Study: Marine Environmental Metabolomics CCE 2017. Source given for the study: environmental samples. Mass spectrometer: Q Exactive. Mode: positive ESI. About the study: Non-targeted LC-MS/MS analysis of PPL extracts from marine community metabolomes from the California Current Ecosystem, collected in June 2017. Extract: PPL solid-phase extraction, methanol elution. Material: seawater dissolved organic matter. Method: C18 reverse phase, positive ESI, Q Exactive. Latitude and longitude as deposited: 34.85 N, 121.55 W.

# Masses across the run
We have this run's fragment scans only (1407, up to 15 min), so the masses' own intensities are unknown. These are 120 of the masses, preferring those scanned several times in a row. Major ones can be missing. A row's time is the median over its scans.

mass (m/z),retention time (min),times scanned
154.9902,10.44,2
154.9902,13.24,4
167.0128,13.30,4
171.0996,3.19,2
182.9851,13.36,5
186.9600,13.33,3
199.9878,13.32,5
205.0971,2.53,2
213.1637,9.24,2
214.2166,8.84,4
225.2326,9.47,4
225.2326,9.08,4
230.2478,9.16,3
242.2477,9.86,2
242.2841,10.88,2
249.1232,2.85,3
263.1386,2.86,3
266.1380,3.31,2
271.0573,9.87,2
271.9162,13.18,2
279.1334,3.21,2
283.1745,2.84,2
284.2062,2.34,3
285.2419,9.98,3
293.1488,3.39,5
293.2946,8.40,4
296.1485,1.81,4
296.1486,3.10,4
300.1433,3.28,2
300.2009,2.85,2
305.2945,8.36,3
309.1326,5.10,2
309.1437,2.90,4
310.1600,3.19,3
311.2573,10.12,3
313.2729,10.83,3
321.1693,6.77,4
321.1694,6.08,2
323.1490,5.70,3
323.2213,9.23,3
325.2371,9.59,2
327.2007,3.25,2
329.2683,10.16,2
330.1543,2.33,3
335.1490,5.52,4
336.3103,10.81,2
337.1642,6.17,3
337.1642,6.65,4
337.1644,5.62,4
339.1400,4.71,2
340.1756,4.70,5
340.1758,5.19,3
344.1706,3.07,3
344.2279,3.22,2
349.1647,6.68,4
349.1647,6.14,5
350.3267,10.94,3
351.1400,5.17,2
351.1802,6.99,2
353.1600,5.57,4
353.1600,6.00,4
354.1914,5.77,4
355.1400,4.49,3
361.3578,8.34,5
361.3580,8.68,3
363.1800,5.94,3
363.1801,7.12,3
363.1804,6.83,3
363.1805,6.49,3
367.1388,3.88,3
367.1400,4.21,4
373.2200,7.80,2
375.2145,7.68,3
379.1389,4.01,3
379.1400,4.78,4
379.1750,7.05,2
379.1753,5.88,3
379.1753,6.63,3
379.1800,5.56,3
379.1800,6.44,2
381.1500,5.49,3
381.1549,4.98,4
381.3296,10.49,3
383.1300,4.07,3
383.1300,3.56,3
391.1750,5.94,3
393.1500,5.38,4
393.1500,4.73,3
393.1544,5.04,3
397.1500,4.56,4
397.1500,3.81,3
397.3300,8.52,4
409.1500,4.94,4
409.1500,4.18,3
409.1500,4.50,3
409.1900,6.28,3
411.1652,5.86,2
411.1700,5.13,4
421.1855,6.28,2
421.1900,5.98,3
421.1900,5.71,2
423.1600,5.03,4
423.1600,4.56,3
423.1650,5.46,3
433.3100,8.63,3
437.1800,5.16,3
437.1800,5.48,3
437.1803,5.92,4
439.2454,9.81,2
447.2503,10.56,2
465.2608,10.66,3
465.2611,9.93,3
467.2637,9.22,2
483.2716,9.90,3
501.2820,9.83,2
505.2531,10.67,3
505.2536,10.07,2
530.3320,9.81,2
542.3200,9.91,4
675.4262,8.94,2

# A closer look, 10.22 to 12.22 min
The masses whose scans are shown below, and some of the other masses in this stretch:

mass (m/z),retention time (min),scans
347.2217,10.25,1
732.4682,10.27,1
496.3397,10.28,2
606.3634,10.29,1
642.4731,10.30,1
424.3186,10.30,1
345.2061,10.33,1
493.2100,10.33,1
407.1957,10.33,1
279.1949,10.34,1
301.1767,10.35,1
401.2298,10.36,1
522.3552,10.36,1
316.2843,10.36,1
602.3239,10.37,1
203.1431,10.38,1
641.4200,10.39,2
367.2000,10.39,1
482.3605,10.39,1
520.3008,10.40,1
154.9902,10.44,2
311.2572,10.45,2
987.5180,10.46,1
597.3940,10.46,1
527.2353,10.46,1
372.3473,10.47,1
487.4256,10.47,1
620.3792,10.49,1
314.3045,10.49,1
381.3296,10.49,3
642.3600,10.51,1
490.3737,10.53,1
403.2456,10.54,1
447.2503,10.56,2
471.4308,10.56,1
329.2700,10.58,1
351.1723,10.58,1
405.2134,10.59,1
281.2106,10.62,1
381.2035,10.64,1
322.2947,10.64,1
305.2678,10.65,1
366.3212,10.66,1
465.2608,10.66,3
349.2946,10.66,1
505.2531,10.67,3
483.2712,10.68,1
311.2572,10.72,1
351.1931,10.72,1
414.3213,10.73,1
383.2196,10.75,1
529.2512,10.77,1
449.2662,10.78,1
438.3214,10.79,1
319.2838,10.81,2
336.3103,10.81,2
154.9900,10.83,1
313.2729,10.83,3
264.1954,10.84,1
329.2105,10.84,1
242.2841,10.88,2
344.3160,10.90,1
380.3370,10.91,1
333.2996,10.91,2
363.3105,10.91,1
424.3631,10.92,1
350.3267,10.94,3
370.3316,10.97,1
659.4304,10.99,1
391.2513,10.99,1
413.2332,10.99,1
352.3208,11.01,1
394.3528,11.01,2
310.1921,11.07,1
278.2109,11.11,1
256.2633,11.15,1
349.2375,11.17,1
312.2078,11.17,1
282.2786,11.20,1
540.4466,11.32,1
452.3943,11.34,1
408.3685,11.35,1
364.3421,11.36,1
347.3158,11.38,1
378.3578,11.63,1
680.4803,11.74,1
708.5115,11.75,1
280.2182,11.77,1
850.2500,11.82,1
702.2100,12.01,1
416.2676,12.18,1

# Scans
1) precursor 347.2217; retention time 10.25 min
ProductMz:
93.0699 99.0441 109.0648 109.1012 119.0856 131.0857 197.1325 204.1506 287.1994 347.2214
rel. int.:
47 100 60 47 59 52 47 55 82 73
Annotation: C21H31O4+; most likely C21H30O4 as [M+H]+. No structure assigned.
Annotated peaks: 347.2214 precursor | 204.1506 C14H20O+• | 197.1325 C15H17+ (C6H14O4 lost) | 131.0857 C10H11+ | 119.0856 C9H11+ | 109.1012 C8H13+ | 109.0648 C7H9O+ | 99.0441 C5H7O2+ | 93.0699 C7H9+

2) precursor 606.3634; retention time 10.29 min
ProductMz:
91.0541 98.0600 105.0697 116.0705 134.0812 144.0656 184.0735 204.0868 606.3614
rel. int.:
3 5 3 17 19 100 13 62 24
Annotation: Fragments with one fitting formula: 144.0656 C6H10NO3+, 134.0812 C5H12NO3+, 116.0705 C5H10NO2+, 98.0600 C5H8NO+. Tentative formulas, best first: C33H52NO9+, score 0.77.

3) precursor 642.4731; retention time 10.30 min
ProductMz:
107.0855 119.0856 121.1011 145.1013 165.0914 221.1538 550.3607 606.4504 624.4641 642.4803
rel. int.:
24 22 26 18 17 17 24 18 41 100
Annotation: Neutral losses: H2O to 624.4641. Fragments with one fitting formula: 165.0914 C10H13O2+, 121.1011 C9H13+, 119.0856 C9H11+, 107.0855 C8H11+.

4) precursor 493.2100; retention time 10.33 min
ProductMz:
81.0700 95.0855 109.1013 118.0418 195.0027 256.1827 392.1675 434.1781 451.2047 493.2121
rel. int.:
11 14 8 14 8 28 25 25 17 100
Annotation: Fragments with one fitting formula: 109.1013 C8H13+, 95.0855 C7H11+, 81.0700 C6H9+.

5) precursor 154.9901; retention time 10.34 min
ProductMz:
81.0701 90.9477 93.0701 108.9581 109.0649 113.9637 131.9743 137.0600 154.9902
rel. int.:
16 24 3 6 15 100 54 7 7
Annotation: Likely iron adduct ion: FeC4H7N2O+.

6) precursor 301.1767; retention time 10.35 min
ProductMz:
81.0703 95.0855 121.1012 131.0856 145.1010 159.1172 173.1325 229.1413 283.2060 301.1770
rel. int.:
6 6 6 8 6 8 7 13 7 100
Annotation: Best ion formula, uncertain: C17H26NaO3+. A better scan would help confirm this.
Annotated peaks: 301.1770 precursor | 173.1325 C13H17+ (C4H9NaO3 lost) | 159.1172 C12H15+ (C5H11NaO3 lost) | 131.0856 C10H11+ (C7H15NaO3 lost) | 121.1012 C9H13+ (C8H13NaO3 lost) | 95.0855 C7H11+ | 81.0703 C6H9+

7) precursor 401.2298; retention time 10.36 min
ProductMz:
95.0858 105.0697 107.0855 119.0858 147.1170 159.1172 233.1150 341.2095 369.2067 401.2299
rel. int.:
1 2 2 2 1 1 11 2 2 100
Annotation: Best ion formula, uncertain: C22H34NaO5+.
Annotated peaks: 401.2299 precursor | 341.2095 C20H30NaO3+ (C2H4O2 lost) | 233.1150 C12H18NaO3+ (C10H16O2 lost) | 159.1172 C12H15+ | 147.1170 C11H15+ | 119.0858 C9H11+ | 107.0855 C8H11+ | 105.0697 C8H9+ | 95.0858 C7H11+

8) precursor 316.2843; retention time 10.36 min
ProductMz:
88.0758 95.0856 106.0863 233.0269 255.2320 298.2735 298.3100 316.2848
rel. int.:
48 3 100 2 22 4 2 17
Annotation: Likely N,N-bis(2-hydroxyethyl)tetradecanamide, CCCCCCCCCCCCCC(=O)N(CCO)CCO or a close isomer (C18H37NO3, [M+H]+). Likely class: Fatty Acyls.
Annotated peaks: 316.2848 precursor | 298.2735 C18H36NO2+ (H2O lost) | 255.2320 C16H31O2+ (C2H7NO lost) | 106.0863 C4H12NO2+ | 88.0758 C4H10NO+

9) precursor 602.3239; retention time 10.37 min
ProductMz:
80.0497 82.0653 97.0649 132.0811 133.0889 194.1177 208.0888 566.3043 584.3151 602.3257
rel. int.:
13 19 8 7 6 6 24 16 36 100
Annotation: Neutral losses: H2O to 584.3151, 2 H2O to 566.3043. Tentative formulas, best first: C33H49NO7P+, score 0.63; C40H44NO4+, score 0.25. Top candidate: [M+H]+ of C33H48NO7P. Under C33H49NO7P+: fragments: 584.3151 C33H47NO6P+, 566.3043 C33H45NO5P+, 194.1177 C11H16NO2+, 132.0811 C9H10N+, 97.0649 C6H9O+, 82.0653 C5H8N+, 80.0497 C5H6N+.

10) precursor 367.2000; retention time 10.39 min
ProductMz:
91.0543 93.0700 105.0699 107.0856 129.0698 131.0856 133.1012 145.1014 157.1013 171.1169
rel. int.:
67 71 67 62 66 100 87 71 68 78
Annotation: Fragments with one fitting formula: 171.1169 C13H15+, 157.1013 C12H13+, 133.1012 C10H13+, 131.0856 C10H11+, 129.0698 C10H9+, 107.0856 C8H11+, 105.0699 C8H9+, 93.0700 C7H9+, 91.0543 C7H7+. Tentative formulas, best first: C22H27N2O3+, score 0.10.

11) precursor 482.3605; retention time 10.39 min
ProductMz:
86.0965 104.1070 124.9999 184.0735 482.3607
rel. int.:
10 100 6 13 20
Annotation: Likely the lipid LPC O-16:0 (C24H52NO6P, [M+H]+).
Annotated peaks: 482.3607 precursor | 184.0735 C5H15NO4P+ | 124.9999 C2H6O4P+ | 104.1070 C5H14NO+ | 86.0965 C5H12N+

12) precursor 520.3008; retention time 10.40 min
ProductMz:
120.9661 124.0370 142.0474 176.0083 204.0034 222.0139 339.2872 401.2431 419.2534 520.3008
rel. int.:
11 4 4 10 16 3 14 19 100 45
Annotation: Tentative formulas, best first: C23H48NNaO8P+, score 0.81. Top candidate: [M+Na]+ of C23H48NO8P. Under C23H48NNaO8P+: assigned ions: 419.2534 C19H41NaO6P+, 401.2431 C19H39NaO5P+, 339.2872 C19H40NaO3+, 204.0034 C4H8NNaO5P+, 176.0083 C3H8NNaO4P+, 142.0474 C4H9NNaO3+.

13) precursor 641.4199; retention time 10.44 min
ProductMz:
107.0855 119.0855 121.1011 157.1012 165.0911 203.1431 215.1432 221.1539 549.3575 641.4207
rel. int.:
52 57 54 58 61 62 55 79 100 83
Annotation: Ion formula C42H57O5+; adduct and structure open. Likely class: Prenol lipids.
Annotated peaks: 641.4207 precursor | 549.3575 C35H49O5+ (C7H8 lost) | 221.1539 C14H21O2+ | 215.1432 C15H19O+ | 203.1431 C14H19O+ | 165.0911 C10H13O2+ | 157.1012 C12H13+ | 121.1011 C9H13+ | 119.0855 C9H11+ | 107.0855 C8H11+
Ranked candidates for C42H58O6 [M+H-H2O]+: 0.23 Fucoxanthin, CC(=O)OC1CC(C)(C)C(=C=CC(C)=CC=CC(C)=CC=CC=C(C)C=CC=C(C)C(=O)CC23OC2(C)CC(O)CC3(C)C)C(C)(O)C1 | 0.77 something else

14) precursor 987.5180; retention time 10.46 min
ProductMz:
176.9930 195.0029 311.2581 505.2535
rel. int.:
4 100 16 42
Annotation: Best ion formula, uncertain: C44H86NaO18P2+. Likely class: Glycerophospholipids.
Annotated peaks: 311.2581 C19H35O3+ | 195.0029 C3H9NaO6P+

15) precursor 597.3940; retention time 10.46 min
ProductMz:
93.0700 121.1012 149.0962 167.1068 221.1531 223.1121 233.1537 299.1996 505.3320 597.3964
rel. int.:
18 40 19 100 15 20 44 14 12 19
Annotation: Best ion formula, uncertain: C40H53O4+. Likely class: Prenol lipids.
Annotated peaks: 597.3964 precursor | 505.3320 C33H45O4+ (C7H8 lost) | 299.1996 C20H27O2+ | 233.1537 C15H21O2+ | 223.1121 C16H15O+ | 221.1531 C14H21O2+ | 167.1068 C10H15O2+ | 149.0962 C10H13O+ | 121.1012 C9H13+ | 93.0700 C7H9+

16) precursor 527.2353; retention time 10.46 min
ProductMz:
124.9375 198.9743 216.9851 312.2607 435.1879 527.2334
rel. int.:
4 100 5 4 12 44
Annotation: Tentative formulas, best first: C24H39N4O5S2+, score 0.10.

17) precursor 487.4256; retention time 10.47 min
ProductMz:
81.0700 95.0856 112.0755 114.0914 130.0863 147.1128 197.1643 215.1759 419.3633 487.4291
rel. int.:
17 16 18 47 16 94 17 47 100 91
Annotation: Neutral losses: C5H8 to 419.3633. Tentative formulas, best first: C31H55N2O2+, score 0.76. Top candidate: [M+H]+ of C31H54N2O2. Under C31H55N2O2+: peaks explained: 419.3633 C26H47N2O2+, 215.1759 C11H23N2O2+, 197.1643 C11H21N2O+, 147.1128 C6H15N2O2+, 130.0863 C6H12NO2+, 114.0914 C6H12NO+, 112.0755 C6H10NO+, 95.0856 C7H11+, 81.0700 C6H9+.

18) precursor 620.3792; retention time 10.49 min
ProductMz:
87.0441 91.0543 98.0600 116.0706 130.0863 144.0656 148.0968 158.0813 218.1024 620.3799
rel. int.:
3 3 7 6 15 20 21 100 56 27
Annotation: Tentative formulas, best first: C34H54NO9+, score 0.79. Under C34H54NO9+: assigned ions: 218.1024 C9H16NO5+, 158.0813 C7H12NO3+.

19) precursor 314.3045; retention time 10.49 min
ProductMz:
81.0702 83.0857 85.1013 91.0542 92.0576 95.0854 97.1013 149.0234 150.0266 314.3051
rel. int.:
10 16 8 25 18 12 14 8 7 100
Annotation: C19H40NO2+; most likely C19H39NO2 as [M+H]+. No structure assigned.
Annotated peaks: 314.3051 precursor | 97.1013 C7H13+ | 95.0854 C7H11+ | 91.0542 C7H7+ | 85.1013 C6H13+ | 83.0857 C6H11+ | 81.0702 C6H9+

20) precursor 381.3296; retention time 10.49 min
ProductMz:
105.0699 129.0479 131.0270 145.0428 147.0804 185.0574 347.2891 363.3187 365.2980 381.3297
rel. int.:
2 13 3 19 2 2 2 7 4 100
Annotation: Neutral losses: H2O to 363.3187. Fragments with one fitting formula: 105.0699 C8H9+.

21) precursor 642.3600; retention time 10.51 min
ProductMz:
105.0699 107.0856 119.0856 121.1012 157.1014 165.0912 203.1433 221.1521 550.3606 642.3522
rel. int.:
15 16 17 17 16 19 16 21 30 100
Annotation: Fragments with one fitting formula: 157.1014 C12H13+, 121.1012 C9H13+, 119.0856 C9H11+, 107.0856 C8H11+, 105.0699 C8H9+.

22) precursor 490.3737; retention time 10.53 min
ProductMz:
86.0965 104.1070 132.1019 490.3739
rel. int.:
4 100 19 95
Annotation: Likely LDGCC 16:0, CCCCCCCCCCCCCCCC(=O)OCC(O)COC(OCC[N+](C)(C)C)C(=O)[O-] or a close isomer (C26H51NO7, [M+H]+).
Annotated peaks: 490.3739 precursor | 132.1019 C6H14NO2+ | 104.1070 C5H14NO+

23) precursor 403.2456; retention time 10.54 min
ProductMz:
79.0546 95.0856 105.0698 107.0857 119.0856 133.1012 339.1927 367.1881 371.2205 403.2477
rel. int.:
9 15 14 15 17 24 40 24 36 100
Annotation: C22H36NaO5+; most likely C22H36O5 as [M+Na]+. No structure assigned.
Annotated peaks: 403.2477 precursor | 371.2205 C21H32NaO4+ (CH4O lost) | 133.1012 C10H13+ | 119.0856 C9H11+ | 107.0857 C8H11+ | 105.0698 C8H9+ | 95.0856 C7H11+ | 79.0546 C6H7+
Ranked candidates for C22H36O5 [M+Na]+: 0.08 COC1OC2(OC)CC(O)C(C)C2C2C(C(C)=CCC=C(C)C)CC(O)C12 | 0.05 CCCCCC(C=CC1C(OC)CC(=O)C1CC=CCCCC(=O)O)OC | 0.87 something else

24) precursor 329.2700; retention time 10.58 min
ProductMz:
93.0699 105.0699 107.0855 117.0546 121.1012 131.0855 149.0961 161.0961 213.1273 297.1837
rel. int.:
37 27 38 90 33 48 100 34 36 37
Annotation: Best ion formula, uncertain: C19H37O4+.
Annotated peaks: 161.0961 C11H13O+ | 149.0961 C10H13O+ | 131.0855 C10H11+ | 121.1012 C9H13+ | 117.0546 C5H9O3+ | 107.0855 C8H11+ | 105.0699 C8H9+ | 93.0699 C7H9+

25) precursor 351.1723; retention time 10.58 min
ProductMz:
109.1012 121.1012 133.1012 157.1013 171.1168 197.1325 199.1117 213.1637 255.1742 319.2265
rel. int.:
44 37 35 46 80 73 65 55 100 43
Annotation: Fragments with one fitting formula: 171.1168 C13H15+, 157.1013 C12H13+, 133.1012 C10H13+, 121.1012 C9H13+, 109.1012 C8H13+. Tentative formulas, best first: C19H28O4P+, score 0.10.

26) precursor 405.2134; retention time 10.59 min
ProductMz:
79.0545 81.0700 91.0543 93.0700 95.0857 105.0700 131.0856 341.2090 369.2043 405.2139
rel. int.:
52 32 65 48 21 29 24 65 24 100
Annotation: Fragments with one fitting formula: 131.0856 C10H11+, 105.0700 C8H9+, 95.0857 C7H11+, 93.0700 C7H9+, 91.0543 C7H7+, 81.0700 C6H9+, 79.0545 C6H7+. Tentative formulas, best first: C20H29N4O5+, score 0.30; C26H27F2N2+, score 0.23.

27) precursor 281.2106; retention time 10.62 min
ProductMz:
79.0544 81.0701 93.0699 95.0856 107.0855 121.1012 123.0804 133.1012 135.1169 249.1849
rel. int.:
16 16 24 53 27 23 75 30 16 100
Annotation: A weak lead: FA 16:3;O methyl ester, C17H28O3, [M+H]+.
Annotated peaks: 249.1849 C16H25O2+ (CH4O lost) | 135.1169 C10H15+ (C7H14O3 lost) | 133.1012 C10H13+ (C7H16O3 lost) | 123.0804 C8H11O+ (C9H18O2 lost) | 121.1012 C9H13+ (C8H16O3 lost) | 107.0855 C8H11+ (C9H18O3 lost) | 95.0856 C7H11+ (C10H18O3 lost) | 93.0699 C7H9+ (C10H20O3 lost) | 81.0701 C6H9+ | 79.0544 C6H7+

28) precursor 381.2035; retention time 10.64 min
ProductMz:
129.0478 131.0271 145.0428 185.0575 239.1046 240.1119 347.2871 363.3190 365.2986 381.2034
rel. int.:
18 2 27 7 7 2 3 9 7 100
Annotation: Best ion formula, uncertain: C22H30NaO4+. This ion alone may not settle the call.

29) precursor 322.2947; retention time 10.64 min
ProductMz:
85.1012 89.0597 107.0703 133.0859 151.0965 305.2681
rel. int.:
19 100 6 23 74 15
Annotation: [M+NH4]+ of C17H36O4; a weak lead is 2-[2-(2-undecoxyethoxy)ethoxy]ethanol, CCCCCCCCCCCOCCOCCOCCO or something close to it. Likely class: Organooxygen compounds.
Annotated peaks: 305.2681 C17H37O4+ (NH3 lost) | 151.0965 C6H15O4+ (C11H25N lost) | 107.0703 C4H11O3+ | 85.1012 C6H13+

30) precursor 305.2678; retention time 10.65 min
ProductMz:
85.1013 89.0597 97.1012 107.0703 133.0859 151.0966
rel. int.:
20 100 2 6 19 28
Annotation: Elutes with scan 29, and the two masses fit one molecule, C17H36O4, as [M+NH4]+ there and [M+H]+ here. Likely 2-[2-(2-undecoxyethoxy)ethoxy]ethanol, CCCCCCCCCCCOCCOCCOCCO or a close isomer (C17H36O4, [M+H]+). Likely class: Organooxygen compounds.
Annotated peaks: 151.0966 C6H15O4+ (C11H22 lost) | 107.0703 C4H11O3+ (C13H26O lost) | 85.1013 C6H13+

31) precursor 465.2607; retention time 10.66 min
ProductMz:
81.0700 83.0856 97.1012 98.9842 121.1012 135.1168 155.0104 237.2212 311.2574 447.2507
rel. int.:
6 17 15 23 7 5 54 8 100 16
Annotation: Best ion formula, uncertain: C22H42O8P+. Likely class: Glycerophospholipids.
Annotated peaks: 447.2507 C22H40O7P+ (H2O lost) | 311.2574 C19H35O3+ (C3H7O5P lost) | 237.2212 C16H29O+ | 155.0104 C3H8O5P+ | 135.1168 C10H15+ | 121.1012 C9H13+ | 98.9842 H4O4P+ | 97.1012 C7H13+ | 83.0856 C6H11+ | 81.0700 C6H9+

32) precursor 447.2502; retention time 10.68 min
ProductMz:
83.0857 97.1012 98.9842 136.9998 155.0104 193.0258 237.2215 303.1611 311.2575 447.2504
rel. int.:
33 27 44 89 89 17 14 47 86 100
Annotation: Best ion formula, uncertain: C22H40O7P+. Likely class: Glycerophospholipids.
Annotated peaks: 447.2504 precursor | 311.2575 C19H35O3+ (C3H5O4P lost) | 237.2215 C16H29O+ | 193.0258 C6H10O5P+ | 155.0104 C3H8O5P+ | 136.9998 C3H6O4P+ | 98.9842 H4O4P+ | 97.1012 C7H13+ | 83.0857 C6H11+

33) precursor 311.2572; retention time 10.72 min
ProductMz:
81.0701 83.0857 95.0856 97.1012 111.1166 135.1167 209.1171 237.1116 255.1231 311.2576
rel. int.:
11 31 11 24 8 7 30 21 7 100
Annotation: Ion formula C19H35O3+; adduct and structure open.
Annotated peaks: 311.2576 precursor | 135.1167 C10H15+ (C9H20O3 lost) | 111.1166 C8H15+ | 97.1012 C7H13+ | 95.0856 C7H11+ | 83.0857 C6H11+ | 81.0701 C6H9+

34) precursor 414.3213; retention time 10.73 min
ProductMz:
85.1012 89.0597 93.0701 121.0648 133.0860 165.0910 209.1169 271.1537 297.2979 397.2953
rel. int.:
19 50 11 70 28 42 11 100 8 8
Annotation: C23H44NO5+; most likely C23H40O5 as [M+NH4]+. No structure assigned.
Annotated peaks: 397.2953 C23H41O5+ (NH3 lost) | 271.1537 C14H23O5+ (C9H21N lost) | 209.1169 C12H17O3+ | 165.0910 C10H13O2+ | 121.0648 C8H9O+ | 93.0701 C7H9+ | 85.1012 C6H13+

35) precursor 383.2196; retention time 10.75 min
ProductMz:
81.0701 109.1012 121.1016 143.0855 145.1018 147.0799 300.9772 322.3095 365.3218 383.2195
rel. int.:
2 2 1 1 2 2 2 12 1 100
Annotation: Best ion formula, uncertain: C22H32NaO4+.

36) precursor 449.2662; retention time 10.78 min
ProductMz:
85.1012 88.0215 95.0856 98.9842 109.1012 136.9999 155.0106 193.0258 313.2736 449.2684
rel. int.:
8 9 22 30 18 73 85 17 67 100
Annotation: Best ion formula, uncertain: C22H42O7P+. This ion alone may not settle the call.
Annotated peaks: 449.2684 precursor | 313.2736 C19H37O3+ (C3H5O4P lost) | 193.0258 C6H10O5P+ | 155.0106 C3H8O5P+ | 136.9999 C3H6O4P+ | 109.1012 C8H13+ | 98.9842 H4O4P+ | 95.0856 C7H11+ | 85.1012 C6H13+

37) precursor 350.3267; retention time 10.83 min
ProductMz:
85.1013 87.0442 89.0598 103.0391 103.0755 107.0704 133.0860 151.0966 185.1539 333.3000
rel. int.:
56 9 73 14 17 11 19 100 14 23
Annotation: [M+NH4]+ of C19H40O4; a weak lead is 2-[2-(2-tridecoxyethoxy)ethoxy]ethanol, CCCCCCCCCCCCCOCCOCCOCCO or something close to it. Likely class: Organooxygen compounds.
Annotated peaks: 333.3000 C19H41O4+ (NH3 lost) | 185.1539 C11H21O2+ | 151.0966 C6H15O4+ (C13H29N lost) | 107.0704 C4H11O3+ | 103.0755 C5H11O2+ | 103.0391 C4H7O3+ | 87.0442 C4H7O2+ | 85.1013 C6H13+

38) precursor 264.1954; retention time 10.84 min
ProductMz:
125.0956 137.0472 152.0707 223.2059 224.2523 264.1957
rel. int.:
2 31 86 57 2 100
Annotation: C16H26NO2+; most likely C16H25NO2 as [M+H]+. No structure assigned. Likely class: Benzene and substituted derivatives. A better scan would help confirm this.
Annotated peaks: 264.1957 precursor | 152.0707 C8H10NO2+ (C8H16 lost) | 137.0472 C7H7NO2+•
Ranked candidates for C16H25NO2 [M+H]+: 0.26 2-ethylhexyl 4-(methylamino)benzoate, CCCCC(CC)COC(=O)c1ccc(NC)cc1 | 0.07 octan-2-yl 4-(methylamino)benzoate, CCCCCCC(C)OC(=O)c1ccc(NC)cc1 | 0.67 something else

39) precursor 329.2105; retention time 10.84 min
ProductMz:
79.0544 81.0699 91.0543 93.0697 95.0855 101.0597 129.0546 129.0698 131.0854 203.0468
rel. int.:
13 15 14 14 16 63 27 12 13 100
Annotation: Best ion formula, uncertain: C21H29O3+. A better scan would help confirm this.
Annotated peaks: 131.0854 C10H11+ (C11H18O3 lost) | 129.0698 C10H9+ | 129.0546 C6H9O3+ | 101.0597 C5H9O2+ | 95.0855 C7H11+ | 93.0697 C7H9+ | 91.0543 C7H7+ | 81.0699 C6H9+ | 79.0544 C6H7+

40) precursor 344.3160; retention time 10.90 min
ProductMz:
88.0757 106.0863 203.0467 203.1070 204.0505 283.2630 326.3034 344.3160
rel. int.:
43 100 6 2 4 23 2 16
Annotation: Likely N,N-bis(2-hydroxyethyl)hexadecanamide, CCCCCCCCCCCCCCCC(=O)N(CCO)CCO or a close isomer (C20H41NO3, [M+H]+). Likely class: Fatty Acyls.
Annotated peaks: 344.3160 precursor | 283.2630 C18H35O2+ (C2H7NO lost) | 106.0863 C4H12NO2+ | 88.0757 C4H10NO+

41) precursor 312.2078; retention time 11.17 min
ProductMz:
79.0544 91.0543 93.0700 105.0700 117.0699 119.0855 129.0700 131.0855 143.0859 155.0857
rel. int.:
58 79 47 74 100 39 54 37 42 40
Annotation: Best ion formula, uncertain: C19H26N3O+.
Annotated peaks: 155.0857 C12H11+ (C7H15N3O lost) | 143.0859 C11H11+ (C8H15N3O lost) | 131.0855 C10H11+ (C9H15N3O lost) | 129.0700 C10H9+ (C9H17N3O lost) | 119.0855 C9H11+ (C10H15N3O lost) | 117.0699 C9H9+ (C10H17N3O lost) | 105.0700 C8H9+ | 93.0700 C7H9+ | 91.0543 C7H7+ | 79.0544 C6H7+

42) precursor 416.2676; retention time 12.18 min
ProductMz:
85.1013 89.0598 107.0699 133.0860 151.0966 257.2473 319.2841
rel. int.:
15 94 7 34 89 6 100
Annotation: Likely 2-[2-(2-dodecoxyethoxy)ethoxy]ethyl hydrogen sulfate, CCCCCCCCCCCCOCCOCCOCCOS(=O)(=O)O or a close isomer (C18H38O7S, [M+NH4]+). Likely class: Organic sulfuric acids and derivatives.
Annotated peaks: 319.2841 C18H39O4+ (H3NO3S lost) | 257.2473 C16H33O2+ | 151.0966 C6H15O4+ | 133.0860 C6H13O3+ | 107.0699 C4H11O3+ | 89.0598 C4H9O2+ | 85.1013 C6H13+

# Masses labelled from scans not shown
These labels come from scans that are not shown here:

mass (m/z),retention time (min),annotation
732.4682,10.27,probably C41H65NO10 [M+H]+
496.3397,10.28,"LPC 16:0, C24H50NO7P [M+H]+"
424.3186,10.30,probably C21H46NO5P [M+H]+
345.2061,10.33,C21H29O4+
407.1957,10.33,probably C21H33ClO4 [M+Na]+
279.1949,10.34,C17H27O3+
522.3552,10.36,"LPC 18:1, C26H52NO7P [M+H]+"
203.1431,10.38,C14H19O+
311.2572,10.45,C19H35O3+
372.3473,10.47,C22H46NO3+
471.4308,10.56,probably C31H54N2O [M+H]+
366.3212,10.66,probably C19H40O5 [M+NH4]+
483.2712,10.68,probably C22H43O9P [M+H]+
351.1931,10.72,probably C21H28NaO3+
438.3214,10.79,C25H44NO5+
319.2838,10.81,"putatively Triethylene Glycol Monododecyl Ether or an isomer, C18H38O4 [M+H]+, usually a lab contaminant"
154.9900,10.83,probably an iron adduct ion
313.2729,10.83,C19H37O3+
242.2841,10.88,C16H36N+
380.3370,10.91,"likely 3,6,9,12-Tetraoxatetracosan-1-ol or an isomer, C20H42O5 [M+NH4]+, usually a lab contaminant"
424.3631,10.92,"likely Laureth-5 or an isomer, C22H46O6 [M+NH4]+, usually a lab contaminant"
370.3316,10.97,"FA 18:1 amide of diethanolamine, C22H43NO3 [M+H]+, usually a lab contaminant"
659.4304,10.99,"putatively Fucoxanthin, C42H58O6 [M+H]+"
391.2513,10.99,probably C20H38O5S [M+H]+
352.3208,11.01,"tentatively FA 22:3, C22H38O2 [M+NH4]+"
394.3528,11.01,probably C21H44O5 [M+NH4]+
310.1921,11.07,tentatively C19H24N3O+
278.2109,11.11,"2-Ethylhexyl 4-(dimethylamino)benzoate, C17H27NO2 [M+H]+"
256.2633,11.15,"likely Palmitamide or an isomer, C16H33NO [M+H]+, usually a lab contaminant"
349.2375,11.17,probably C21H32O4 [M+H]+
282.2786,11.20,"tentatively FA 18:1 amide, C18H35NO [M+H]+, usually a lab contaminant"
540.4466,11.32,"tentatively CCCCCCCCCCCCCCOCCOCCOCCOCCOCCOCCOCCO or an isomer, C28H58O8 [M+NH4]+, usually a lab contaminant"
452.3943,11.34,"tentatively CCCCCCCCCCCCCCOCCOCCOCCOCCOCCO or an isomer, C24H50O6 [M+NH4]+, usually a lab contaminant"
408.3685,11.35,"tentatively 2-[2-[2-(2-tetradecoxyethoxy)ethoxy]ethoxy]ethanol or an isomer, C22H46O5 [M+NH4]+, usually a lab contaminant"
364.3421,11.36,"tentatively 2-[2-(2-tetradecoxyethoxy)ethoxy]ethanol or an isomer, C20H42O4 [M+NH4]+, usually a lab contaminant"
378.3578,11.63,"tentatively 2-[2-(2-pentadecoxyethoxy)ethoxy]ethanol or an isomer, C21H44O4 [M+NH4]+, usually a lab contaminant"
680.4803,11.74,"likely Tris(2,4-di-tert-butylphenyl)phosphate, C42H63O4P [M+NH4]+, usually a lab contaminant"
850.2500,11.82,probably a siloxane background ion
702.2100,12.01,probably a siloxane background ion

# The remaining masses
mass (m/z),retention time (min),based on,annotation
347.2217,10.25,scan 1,probably C21H30O4 [M+H]+
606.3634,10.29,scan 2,unlabelled
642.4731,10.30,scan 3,unlabelled
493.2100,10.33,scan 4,unlabelled
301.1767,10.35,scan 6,tentatively C17H26NaO3+
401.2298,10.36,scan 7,tentatively C22H34NaO5+
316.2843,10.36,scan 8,"likely N,N-bis(2-hydroxyethyl)tetradecanamide or an isomer, C18H37NO3 [M+H]+, usually a lab contaminant"
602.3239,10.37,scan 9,unlabelled
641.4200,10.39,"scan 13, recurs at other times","C42H57O5+ (perhaps background, or a peak's tail)"
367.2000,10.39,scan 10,unlabelled
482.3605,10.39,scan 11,"likely LPC O-16:0, C24H52NO6P [M+H]+"
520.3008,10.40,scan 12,unlabelled
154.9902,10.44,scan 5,probably an iron adduct ion
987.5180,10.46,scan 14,tentatively C44H86NaO18P2+
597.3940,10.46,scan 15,tentatively C40H53O4+
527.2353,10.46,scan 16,unlabelled
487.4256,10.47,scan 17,unlabelled
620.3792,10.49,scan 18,unlabelled
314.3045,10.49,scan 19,probably C19H39NO2 [M+H]+
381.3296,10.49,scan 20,unlabelled
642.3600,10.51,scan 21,unlabelled
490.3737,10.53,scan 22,"likely LDGCC 16:0 or an isomer, C26H51NO7 [M+H]+"
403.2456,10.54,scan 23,probably C22H36O5 [M+Na]+
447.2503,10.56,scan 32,tentatively C22H40O7P+
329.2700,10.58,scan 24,tentatively C19H37O4+
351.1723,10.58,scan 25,unlabelled
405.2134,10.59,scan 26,unlabelled
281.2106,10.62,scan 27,"tentatively FA 16:3;O methyl ester, C17H28O3 [M+H]+"
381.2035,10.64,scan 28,tentatively C22H30NaO4+
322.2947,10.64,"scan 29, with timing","probably [M+NH4]+ of the molecule that gives 305.2678 (likely 2-[2-(2-undecoxyethoxy)ethoxy]ethanol or an isomer), usually a lab contaminant"
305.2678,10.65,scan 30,"likely 2-[2-(2-undecoxyethoxy)ethoxy]ethanol or an isomer, C17H36O4 [M+H]+, usually a lab contaminant"
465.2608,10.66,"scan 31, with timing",probably [M+H-H2O]+ of the molecule that gives 483.2712 (C22H43O9P)
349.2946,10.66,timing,probably [M+H]+ of the molecule that gives 366.3212 (C19H40O5)
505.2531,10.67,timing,probably [M+Na]+ of the molecule that gives 483.2712 (C22H43O9P)
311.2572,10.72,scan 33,C19H35O3+
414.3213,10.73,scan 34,probably C23H40O5 [M+NH4]+
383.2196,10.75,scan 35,tentatively C22H32NaO4+
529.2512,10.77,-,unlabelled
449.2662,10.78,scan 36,tentatively C22H42O7P+
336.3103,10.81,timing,"probably [M+NH4]+ of the molecule that gives 319.2838 (putatively Triethylene Glycol Monododecyl Ether or an isomer), usually a lab contaminant"
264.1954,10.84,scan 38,probably C16H25NO2 [M+H]+
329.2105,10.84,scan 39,tentatively C21H29O3+
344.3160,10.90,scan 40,"likely N,N-bis(2-hydroxyethyl)hexadecanamide or an isomer, C20H41NO3 [M+H]+, usually a lab contaminant"
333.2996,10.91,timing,"probably [M+H]+ of the molecule that gives 350.3267 (tentatively 2-[2-(2-tridecoxyethoxy)ethoxy]ethanol or an isomer), usually a lab contaminant"
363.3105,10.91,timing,"probably [M+H]+ of the molecule that gives 380.3370 (likely 3,6,9,12-Tetraoxatetracosan-1-ol or an isomer), usually a lab contaminant"
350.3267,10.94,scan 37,"tentatively 2-[2-(2-tridecoxyethoxy)ethoxy]ethanol or an isomer, C19H40O4 [M+NH4]+, usually a lab contaminant"
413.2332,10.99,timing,probably [M+Na]+ of the molecule that gives 391.2513 (C20H38O5S)
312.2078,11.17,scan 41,tentatively C19H26N3O+
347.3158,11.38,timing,"probably [M+H]+ of the molecule that gives 364.3421 (tentatively 2-[2-(2-tetradecoxyethoxy)ethoxy]ethanol or an isomer), usually a lab contaminant"
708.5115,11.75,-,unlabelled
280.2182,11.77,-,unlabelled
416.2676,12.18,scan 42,"likely 2-[2-(2-dodecoxyethoxy)ethoxy]ethyl hydrogen sulfate or an isomer, C18H38O7S [M+NH4]+, usually a lab contaminant"

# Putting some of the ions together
- At 10.65 min, 2 masses probably come from one molecule, likely 2-[2-(2-undecoxyethoxy)ethoxy]ethanol or an isomer (C17H36O4), usually a lab contaminant: 305.2678 [M+H]+ and 322.2947 [M+NH4]+.
- At 10.66 min, 2 masses probably come from one molecule, C19H40O5: 366.3212 [M+NH4]+ and 349.2946 [M+H]+.
- At 10.68 min, 3 masses probably come from one molecule, C22H43O9P: 483.2712 [M+H]+, 505.2531 [M+Na]+ and 465.2608 [M+H-H2O]+.
- At 10.81 min, 2 masses probably come from one molecule, putatively Triethylene Glycol Monododecyl Ether or an isomer (C18H38O4), usually a lab contaminant: 319.2838 [M+H]+ and 336.3103 [M+NH4]+.
- At 10.91 min, 2 masses probably come from one molecule, likely 3,6,9,12-Tetraoxatetracosan-1-ol or an isomer (C20H42O5), usually a lab contaminant: 380.3370 [M+NH4]+ and 363.3105 [M+H]+.
- At 10.94 min, 2 masses probably come from one molecule, tentatively 2-[2-(2-tridecoxyethoxy)ethoxy]ethanol or an isomer (C19H40O4), usually a lab contaminant: 350.3267 [M+NH4]+ and 333.2996 [M+H]+.
- At 10.99 min, 2 masses probably come from one molecule, C20H38O5S: 391.2513 [M+H]+ and 413.2332 [M+Na]+.
- At 11.36 min, 2 masses probably come from one molecule, tentatively 2-[2-(2-tetradecoxyethoxy)ethoxy]ethanol or an isomer (C20H42O4), usually a lab contaminant: 364.3421 [M+NH4]+ and 347.3158 [M+H]+.